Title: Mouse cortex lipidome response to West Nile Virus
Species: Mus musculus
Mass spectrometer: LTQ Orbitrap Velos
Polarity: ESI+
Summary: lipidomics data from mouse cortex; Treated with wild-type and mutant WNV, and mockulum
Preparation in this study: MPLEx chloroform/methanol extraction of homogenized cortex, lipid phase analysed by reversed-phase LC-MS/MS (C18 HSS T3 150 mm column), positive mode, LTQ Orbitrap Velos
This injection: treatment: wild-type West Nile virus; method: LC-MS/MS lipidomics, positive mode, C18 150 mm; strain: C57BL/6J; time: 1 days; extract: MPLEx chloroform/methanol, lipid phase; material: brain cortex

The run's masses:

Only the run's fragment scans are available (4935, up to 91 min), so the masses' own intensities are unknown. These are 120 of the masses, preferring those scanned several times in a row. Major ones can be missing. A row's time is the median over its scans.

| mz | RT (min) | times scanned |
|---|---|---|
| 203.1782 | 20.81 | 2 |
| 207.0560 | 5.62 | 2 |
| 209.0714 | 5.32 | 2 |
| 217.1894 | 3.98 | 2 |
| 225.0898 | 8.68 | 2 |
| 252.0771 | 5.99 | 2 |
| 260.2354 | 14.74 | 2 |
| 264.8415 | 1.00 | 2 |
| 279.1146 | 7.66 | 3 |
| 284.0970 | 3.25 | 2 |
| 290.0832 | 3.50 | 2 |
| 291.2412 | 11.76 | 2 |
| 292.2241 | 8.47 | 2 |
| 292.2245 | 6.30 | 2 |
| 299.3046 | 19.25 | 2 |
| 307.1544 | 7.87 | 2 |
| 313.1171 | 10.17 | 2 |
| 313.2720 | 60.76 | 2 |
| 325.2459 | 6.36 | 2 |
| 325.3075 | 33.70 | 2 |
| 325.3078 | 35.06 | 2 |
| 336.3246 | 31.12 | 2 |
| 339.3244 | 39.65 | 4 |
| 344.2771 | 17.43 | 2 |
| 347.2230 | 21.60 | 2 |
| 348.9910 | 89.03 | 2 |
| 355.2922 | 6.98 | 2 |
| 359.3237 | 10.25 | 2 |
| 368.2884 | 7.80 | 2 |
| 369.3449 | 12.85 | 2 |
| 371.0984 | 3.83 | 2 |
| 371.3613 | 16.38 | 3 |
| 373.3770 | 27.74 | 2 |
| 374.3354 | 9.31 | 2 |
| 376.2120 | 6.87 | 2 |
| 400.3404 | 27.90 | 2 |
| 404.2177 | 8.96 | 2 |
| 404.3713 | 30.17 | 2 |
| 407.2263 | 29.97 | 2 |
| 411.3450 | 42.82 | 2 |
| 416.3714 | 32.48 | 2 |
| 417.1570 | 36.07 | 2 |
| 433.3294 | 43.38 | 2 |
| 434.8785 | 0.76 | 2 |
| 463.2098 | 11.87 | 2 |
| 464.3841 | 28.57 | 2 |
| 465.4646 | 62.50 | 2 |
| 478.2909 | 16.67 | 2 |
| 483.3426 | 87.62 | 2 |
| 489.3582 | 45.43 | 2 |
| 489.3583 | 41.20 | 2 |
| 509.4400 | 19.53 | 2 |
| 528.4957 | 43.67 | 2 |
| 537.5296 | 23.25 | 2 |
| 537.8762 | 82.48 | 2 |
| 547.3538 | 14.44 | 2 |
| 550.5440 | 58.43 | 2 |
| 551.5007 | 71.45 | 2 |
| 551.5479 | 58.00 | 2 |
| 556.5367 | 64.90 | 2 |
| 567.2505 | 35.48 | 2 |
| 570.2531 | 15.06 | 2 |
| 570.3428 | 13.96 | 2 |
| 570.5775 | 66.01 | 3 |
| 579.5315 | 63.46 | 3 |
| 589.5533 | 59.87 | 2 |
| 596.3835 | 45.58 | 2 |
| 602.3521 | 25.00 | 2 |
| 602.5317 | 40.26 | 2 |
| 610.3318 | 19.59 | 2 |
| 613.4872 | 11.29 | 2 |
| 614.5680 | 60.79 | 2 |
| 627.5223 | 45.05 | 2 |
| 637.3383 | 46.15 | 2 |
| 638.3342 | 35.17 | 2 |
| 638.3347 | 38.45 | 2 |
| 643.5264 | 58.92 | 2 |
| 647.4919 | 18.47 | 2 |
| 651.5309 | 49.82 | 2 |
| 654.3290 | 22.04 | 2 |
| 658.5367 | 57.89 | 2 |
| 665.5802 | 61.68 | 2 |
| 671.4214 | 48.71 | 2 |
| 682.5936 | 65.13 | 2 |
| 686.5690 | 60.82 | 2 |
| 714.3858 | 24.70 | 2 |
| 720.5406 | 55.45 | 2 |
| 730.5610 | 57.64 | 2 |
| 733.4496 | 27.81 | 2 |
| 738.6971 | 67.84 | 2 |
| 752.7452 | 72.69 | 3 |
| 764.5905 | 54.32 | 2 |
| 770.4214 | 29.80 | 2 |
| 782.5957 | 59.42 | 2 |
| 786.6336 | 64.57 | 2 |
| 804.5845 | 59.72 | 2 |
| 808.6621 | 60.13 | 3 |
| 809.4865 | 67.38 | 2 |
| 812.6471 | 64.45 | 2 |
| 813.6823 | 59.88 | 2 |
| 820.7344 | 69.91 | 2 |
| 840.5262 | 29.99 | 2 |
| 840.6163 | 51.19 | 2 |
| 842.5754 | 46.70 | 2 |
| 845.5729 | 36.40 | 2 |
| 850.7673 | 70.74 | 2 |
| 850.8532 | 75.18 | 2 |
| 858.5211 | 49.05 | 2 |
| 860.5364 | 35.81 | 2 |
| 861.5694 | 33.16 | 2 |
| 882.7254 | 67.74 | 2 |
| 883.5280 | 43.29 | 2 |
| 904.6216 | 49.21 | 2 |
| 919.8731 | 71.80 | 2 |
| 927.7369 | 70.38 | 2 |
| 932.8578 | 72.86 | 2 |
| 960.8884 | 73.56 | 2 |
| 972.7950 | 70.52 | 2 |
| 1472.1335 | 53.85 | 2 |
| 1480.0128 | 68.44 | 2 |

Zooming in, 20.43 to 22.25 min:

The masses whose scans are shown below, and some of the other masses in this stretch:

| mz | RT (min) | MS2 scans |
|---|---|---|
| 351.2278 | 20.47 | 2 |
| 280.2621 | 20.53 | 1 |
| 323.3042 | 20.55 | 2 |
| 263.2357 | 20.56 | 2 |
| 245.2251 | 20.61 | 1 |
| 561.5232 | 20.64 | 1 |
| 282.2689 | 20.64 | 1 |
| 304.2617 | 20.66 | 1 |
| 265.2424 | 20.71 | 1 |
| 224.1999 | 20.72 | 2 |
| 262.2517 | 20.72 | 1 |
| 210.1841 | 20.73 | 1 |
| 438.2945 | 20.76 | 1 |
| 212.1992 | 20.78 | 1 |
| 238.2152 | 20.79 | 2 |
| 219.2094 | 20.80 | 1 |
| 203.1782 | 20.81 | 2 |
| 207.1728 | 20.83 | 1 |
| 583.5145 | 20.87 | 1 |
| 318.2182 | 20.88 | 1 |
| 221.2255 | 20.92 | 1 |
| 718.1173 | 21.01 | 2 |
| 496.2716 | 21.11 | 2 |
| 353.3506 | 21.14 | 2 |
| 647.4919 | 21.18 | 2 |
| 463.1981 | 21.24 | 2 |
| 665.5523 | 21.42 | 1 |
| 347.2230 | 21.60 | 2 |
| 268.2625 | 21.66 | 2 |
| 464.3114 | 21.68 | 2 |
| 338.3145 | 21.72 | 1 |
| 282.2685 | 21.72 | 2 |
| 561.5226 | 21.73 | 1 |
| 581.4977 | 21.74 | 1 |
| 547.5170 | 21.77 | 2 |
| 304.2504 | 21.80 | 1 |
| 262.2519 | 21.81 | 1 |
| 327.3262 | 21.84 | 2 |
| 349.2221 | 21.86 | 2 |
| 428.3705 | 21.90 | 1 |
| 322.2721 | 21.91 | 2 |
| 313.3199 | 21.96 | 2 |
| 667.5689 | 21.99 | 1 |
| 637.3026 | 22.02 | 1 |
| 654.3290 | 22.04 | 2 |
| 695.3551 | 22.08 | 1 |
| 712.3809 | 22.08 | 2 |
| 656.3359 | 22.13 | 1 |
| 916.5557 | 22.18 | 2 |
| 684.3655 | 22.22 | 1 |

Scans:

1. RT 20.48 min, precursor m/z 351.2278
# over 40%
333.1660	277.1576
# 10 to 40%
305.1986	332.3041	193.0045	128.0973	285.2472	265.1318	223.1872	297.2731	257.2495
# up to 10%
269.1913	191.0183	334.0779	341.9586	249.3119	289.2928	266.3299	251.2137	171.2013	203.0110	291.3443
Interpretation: The ion is C22H32NaO2+. This ion alone may not settle the call.

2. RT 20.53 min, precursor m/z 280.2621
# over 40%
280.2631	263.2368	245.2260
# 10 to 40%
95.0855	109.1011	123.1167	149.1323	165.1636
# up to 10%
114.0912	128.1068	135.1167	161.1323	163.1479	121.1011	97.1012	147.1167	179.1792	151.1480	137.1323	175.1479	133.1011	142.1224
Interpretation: A weak lead: FA 18:2 amide, C18H33NO, [M+H]+. (p = 0.69).
Peak formulas, by exact mass:
95.0855 C7H11+ loss of C11H23NO
97.1012 C7H13+ loss of C11H21NO
109.1011 C8H13+ loss of C10H21NO
114.0912 C6H12NO+ loss of C12H22
121.1011 C9H13+ loss of C9H21NO
123.1167 C9H15+ loss of C9H19NO
128.1068 C7H14NO+ loss of C11H20
133.1011 C10H13+
135.1167 C10H15+ loss of C8H19NO
137.1323 C10H17+ loss of C8H17NO
142.1224 C8H16NO+ loss of C10H18
147.1167 C11H15+
149.1323 C11H17+ loss of C7H17NO
151.1480 C11H19+ loss of C7H15NO
163.1479 C12H19+ loss of C6H15NO
165.1636 C12H21+ loss of C6H13NO
179.1792 C13H23+ loss of C5H11NO
245.2260 C18H29+ loss of H2O + NH3
263.2368 C18H31O+ loss of NH3
280.2631 C18H34NO+ precursor

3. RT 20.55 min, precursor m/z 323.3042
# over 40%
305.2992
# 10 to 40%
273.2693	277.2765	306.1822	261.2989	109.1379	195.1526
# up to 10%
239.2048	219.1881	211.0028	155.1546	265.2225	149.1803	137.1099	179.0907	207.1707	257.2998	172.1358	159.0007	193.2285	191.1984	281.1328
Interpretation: Tentative composition C20H39N2O+. Much of the strong signal is not assigned to this ion.

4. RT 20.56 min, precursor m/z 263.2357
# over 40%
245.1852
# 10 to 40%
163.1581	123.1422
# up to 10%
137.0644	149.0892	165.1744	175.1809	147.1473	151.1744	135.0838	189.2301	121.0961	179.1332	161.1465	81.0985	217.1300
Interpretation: The ion is C18H31O+. This scan alone may not settle the call. Much of the strong signal is not assigned to this ion.

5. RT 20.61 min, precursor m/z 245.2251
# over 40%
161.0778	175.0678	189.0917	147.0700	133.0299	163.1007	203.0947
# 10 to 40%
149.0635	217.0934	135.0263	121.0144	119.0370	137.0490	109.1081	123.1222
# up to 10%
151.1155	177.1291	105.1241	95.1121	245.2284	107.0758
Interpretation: The ion is C18H29+. This scan alone may not settle the call. Much of the strong signal is not assigned to this ion.

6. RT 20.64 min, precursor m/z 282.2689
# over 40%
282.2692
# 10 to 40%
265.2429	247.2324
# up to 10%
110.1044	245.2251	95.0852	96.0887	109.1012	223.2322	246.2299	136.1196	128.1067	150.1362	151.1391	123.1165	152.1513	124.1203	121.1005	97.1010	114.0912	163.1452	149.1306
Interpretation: Neutral losses: NH3 to 265.2429, H2O + NH3 to 247.2324. No confident formula. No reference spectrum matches.

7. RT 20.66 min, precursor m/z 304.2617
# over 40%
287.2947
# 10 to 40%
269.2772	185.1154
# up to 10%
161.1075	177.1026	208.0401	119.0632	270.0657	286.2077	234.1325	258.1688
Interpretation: The ion is C20H34NO+. This scan alone may not settle the call. Much of the strong signal is not assigned to this ion.

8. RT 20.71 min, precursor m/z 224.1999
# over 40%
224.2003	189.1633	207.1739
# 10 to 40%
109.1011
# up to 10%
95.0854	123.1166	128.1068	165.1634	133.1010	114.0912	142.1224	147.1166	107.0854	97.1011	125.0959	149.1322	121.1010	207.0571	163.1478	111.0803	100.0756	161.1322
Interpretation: A weak lead: FA 14:2 amide, C14H25NO, [M+H]+. (p = 0.72).
Peak formulas, by exact mass:
95.0854 C7H11+ loss of C7H15NO
97.1011 C7H13+ loss of C7H13NO
100.0756 C5H10NO+ loss of C9H16
107.0854 C8H11+ loss of C6H15NO
109.1011 C8H13+ loss of C6H13NO
111.0803 C7H11O+ loss of C7H15N
114.0912 C6H12NO+ loss of C8H14
121.1010 C9H13+ loss of C5H13NO
123.1166 C9H15+ loss of C5H11NO
125.0959 C8H13O+ loss of C6H13N
128.1068 C7H14NO+ loss of C7H12
142.1224 C8H16NO+ loss of C6H10
147.1166 C11H15+
149.1322 C11H17+ loss of C3H9NO
161.1322 C12H17+
163.1478 C12H19+ loss of C2H7NO
165.1634 C12H21+ loss of C2H5NO
189.1633 C14H21+ loss of H2O + NH3
207.1739 C14H23O+ loss of NH3
224.2003 C14H26NO+ precursor

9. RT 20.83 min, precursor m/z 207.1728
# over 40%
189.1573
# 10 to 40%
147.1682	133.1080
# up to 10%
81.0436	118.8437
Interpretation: Tentative composition C14H23O+. This scan alone may not settle the call. Much of the strong signal is not assigned to this ion.

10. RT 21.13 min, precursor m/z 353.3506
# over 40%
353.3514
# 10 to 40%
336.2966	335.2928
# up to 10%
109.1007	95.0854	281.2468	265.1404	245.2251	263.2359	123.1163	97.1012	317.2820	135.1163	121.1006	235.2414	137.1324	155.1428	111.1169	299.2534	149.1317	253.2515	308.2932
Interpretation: Neutral losses: C2H7N to 308.2932. Fragments with one fitting formula: 155.1428 C10H19O+, 149.1317 C11H17+, 137.1324 C10H17+, 135.1163 C10H15+, 123.1163 C9H15+, 121.1006 C9H13+, 111.1169 C8H15+, 109.1007 C8H13+, 97.1012 C7H13+, 95.0854 C7H11+. No confident formula. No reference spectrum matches.

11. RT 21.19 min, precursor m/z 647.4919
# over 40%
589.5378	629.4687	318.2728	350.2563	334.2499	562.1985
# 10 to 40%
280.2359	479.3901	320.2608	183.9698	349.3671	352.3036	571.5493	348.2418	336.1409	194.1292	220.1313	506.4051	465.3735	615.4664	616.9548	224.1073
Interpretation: Tentative composition C36H68N2NaO6+. This scan alone may not settle the call.

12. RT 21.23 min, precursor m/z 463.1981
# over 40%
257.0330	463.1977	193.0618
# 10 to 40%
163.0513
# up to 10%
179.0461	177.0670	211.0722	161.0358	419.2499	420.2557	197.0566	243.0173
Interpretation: Candidate ion formulas, none certain: C21H37O7P2+, score 0.14. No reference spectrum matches.

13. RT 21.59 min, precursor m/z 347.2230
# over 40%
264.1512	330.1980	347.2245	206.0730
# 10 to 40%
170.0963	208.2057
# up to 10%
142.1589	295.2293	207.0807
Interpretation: Tentative composition C21H32ClN2+. (p = 0.66).
Peak formulas, by exact mass:
142.1589 C9H20N+
170.0963 C12H12N+ loss of C9H20ClN
206.0730 C12H13ClN+ loss of C9H19N
208.2057 C14H26N+ loss of C7H6ClN
264.1512 C16H23ClN+ loss of C5H9N
330.1980 C21H29ClN+ loss of NH3
347.2245 C21H32ClN2+ precursor

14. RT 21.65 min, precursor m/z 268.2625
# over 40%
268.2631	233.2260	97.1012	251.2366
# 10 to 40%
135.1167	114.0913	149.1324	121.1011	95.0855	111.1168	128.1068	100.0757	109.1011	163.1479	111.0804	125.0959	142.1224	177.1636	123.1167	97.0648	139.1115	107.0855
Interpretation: Likely the lipid FA 17:1 amide (C17H33NO, [M+H]+). (p = 0.81).
Peak formulas, by exact mass:
95.0855 C7H11+ loss of C10H23NO
97.0648 C6H9O+ loss of C11H25N
97.1012 C7H13+ loss of C10H21NO
100.0757 C5H10NO+ loss of C12H24
107.0855 C8H11+
109.1011 C8H13+ loss of C9H21NO
111.0804 C7H11O+ loss of C10H23N
111.1168 C8H15+ loss of C9H19NO
114.0913 C6H12NO+ loss of C11H22
121.1011 C9H13+
123.1167 C9H15+ loss of C8H19NO
125.0959 C8H13O+ loss of C9H21N
128.1068 C7H14NO+ loss of C10H20
135.1167 C10H15+
139.1115 C9H15O+ loss of C8H19N
142.1224 C8H16NO+ loss of C9H18
233.2260 C17H29+ loss of H2O + NH3
251.2366 C17H31O+ loss of NH3
268.2631 C17H34NO+ precursor

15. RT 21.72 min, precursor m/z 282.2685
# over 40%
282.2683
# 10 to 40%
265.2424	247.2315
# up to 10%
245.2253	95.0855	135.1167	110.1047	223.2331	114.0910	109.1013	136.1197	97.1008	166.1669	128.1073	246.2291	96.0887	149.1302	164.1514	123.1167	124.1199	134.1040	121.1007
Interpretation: Neutral losses: NH3 to 265.2424, H2O + NH3 to 247.2315. No confident formula. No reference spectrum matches.

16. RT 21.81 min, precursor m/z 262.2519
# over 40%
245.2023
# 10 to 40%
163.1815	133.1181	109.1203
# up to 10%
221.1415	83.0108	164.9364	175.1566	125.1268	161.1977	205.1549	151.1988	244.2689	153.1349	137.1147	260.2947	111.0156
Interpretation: Tentative composition C18H32N+. This ion alone may not settle the call. Much of the strong signal is not assigned to this ion.

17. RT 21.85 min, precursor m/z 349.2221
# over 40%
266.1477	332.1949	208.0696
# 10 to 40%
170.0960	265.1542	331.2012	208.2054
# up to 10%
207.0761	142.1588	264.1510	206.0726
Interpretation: Neutral losses: C2H8NO4P to 208.2054. Fragments with one fitting formula: 170.0960 C12H12N+. No confident formula. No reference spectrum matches.

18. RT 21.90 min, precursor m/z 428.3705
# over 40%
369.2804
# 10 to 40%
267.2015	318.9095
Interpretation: Tentative composition C25H50NO4+. This scan alone may not settle the call. Much of the strong signal is not assigned to this ion.

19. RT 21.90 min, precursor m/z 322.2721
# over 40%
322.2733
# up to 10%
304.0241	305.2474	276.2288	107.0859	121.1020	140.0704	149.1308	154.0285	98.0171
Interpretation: Tentative composition C20H36NO2+.

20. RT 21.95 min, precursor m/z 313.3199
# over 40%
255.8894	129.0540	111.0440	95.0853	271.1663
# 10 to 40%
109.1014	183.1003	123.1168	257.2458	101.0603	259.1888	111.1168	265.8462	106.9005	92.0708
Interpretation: Tentative composition C19H41N2O+. The call may need more than this one scan.

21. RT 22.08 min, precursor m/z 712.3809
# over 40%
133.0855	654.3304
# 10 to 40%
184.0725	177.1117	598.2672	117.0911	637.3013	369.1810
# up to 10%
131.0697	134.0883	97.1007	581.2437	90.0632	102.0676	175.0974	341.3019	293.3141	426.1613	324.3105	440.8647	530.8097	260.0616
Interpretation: Fragments with one fitting formula: 117.0911 C6H13O2+, 97.1007 C7H13+. No confident formula. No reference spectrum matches.

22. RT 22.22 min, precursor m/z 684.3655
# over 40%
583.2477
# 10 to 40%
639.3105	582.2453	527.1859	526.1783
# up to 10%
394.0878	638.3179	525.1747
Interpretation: Neutral losses: C2H7N to 639.3105. Candidate ion formulas, none certain: C36H55NNaO10+, score 0.12. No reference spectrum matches.

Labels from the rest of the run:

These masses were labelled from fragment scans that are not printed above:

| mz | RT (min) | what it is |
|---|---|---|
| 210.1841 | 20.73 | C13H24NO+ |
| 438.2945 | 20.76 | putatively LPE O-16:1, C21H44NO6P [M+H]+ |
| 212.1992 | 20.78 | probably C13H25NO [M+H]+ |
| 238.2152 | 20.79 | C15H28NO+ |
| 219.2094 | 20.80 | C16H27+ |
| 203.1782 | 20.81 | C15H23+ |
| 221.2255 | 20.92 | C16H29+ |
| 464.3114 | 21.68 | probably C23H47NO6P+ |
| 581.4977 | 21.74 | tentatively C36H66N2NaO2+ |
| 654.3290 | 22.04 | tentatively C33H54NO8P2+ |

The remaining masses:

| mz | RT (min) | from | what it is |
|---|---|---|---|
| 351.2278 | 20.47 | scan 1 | probably C22H32NaO2+ |
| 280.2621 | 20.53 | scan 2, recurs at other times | tentatively FA 18:2 amide, C18H33NO [M+H]+ (perhaps background, or a peak's tail) |
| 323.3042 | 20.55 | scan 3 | tentatively C20H39N2O+ (the spectrum may be mixed) |
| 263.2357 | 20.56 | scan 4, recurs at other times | probably C18H31O+ (the spectrum may be mixed) (perhaps background, or a peak's tail) |
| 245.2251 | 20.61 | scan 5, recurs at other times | probably C18H29+ (the spectrum may be mixed) (perhaps background, or a peak's tail) |
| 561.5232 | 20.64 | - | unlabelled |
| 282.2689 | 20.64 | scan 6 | unlabelled |
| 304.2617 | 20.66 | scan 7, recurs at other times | probably C20H34NO+ (the spectrum may be mixed) (perhaps background, or a peak's tail) |
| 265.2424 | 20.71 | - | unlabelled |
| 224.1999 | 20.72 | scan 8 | tentatively FA 14:2 amide, C14H25NO [M+H]+ |
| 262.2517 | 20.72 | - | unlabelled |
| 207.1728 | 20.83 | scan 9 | tentatively C14H23O+ (the spectrum may be mixed) |
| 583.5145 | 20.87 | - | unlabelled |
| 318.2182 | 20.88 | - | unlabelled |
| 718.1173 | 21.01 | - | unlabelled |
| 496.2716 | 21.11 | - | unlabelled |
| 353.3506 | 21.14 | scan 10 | unlabelled |
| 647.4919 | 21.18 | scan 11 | tentatively C36H68N2NaO6+ |
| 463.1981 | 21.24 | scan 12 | unlabelled |
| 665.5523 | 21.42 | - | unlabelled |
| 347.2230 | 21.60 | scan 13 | tentatively C21H32ClN2+ |
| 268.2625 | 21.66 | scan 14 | likely FA 17:1 amide, C17H33NO [M+H]+, usually a lab contaminant |
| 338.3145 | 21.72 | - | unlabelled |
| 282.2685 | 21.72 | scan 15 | unlabelled |
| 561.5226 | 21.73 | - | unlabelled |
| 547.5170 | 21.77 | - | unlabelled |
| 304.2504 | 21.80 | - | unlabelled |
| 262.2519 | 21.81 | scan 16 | tentatively C18H32N+ (the spectrum may be mixed) |
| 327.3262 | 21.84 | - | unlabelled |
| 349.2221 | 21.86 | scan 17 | unlabelled |
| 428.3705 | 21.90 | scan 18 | tentatively C25H50NO4+ (the spectrum may be mixed) |
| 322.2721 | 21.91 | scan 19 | tentatively C20H36NO2+ |
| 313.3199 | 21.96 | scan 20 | tentatively C19H41N2O+ |
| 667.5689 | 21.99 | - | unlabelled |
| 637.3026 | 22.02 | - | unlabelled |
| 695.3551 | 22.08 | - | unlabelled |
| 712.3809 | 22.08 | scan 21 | unlabelled |
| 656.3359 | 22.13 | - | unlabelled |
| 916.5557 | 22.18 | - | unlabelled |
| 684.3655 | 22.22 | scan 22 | unlabelled |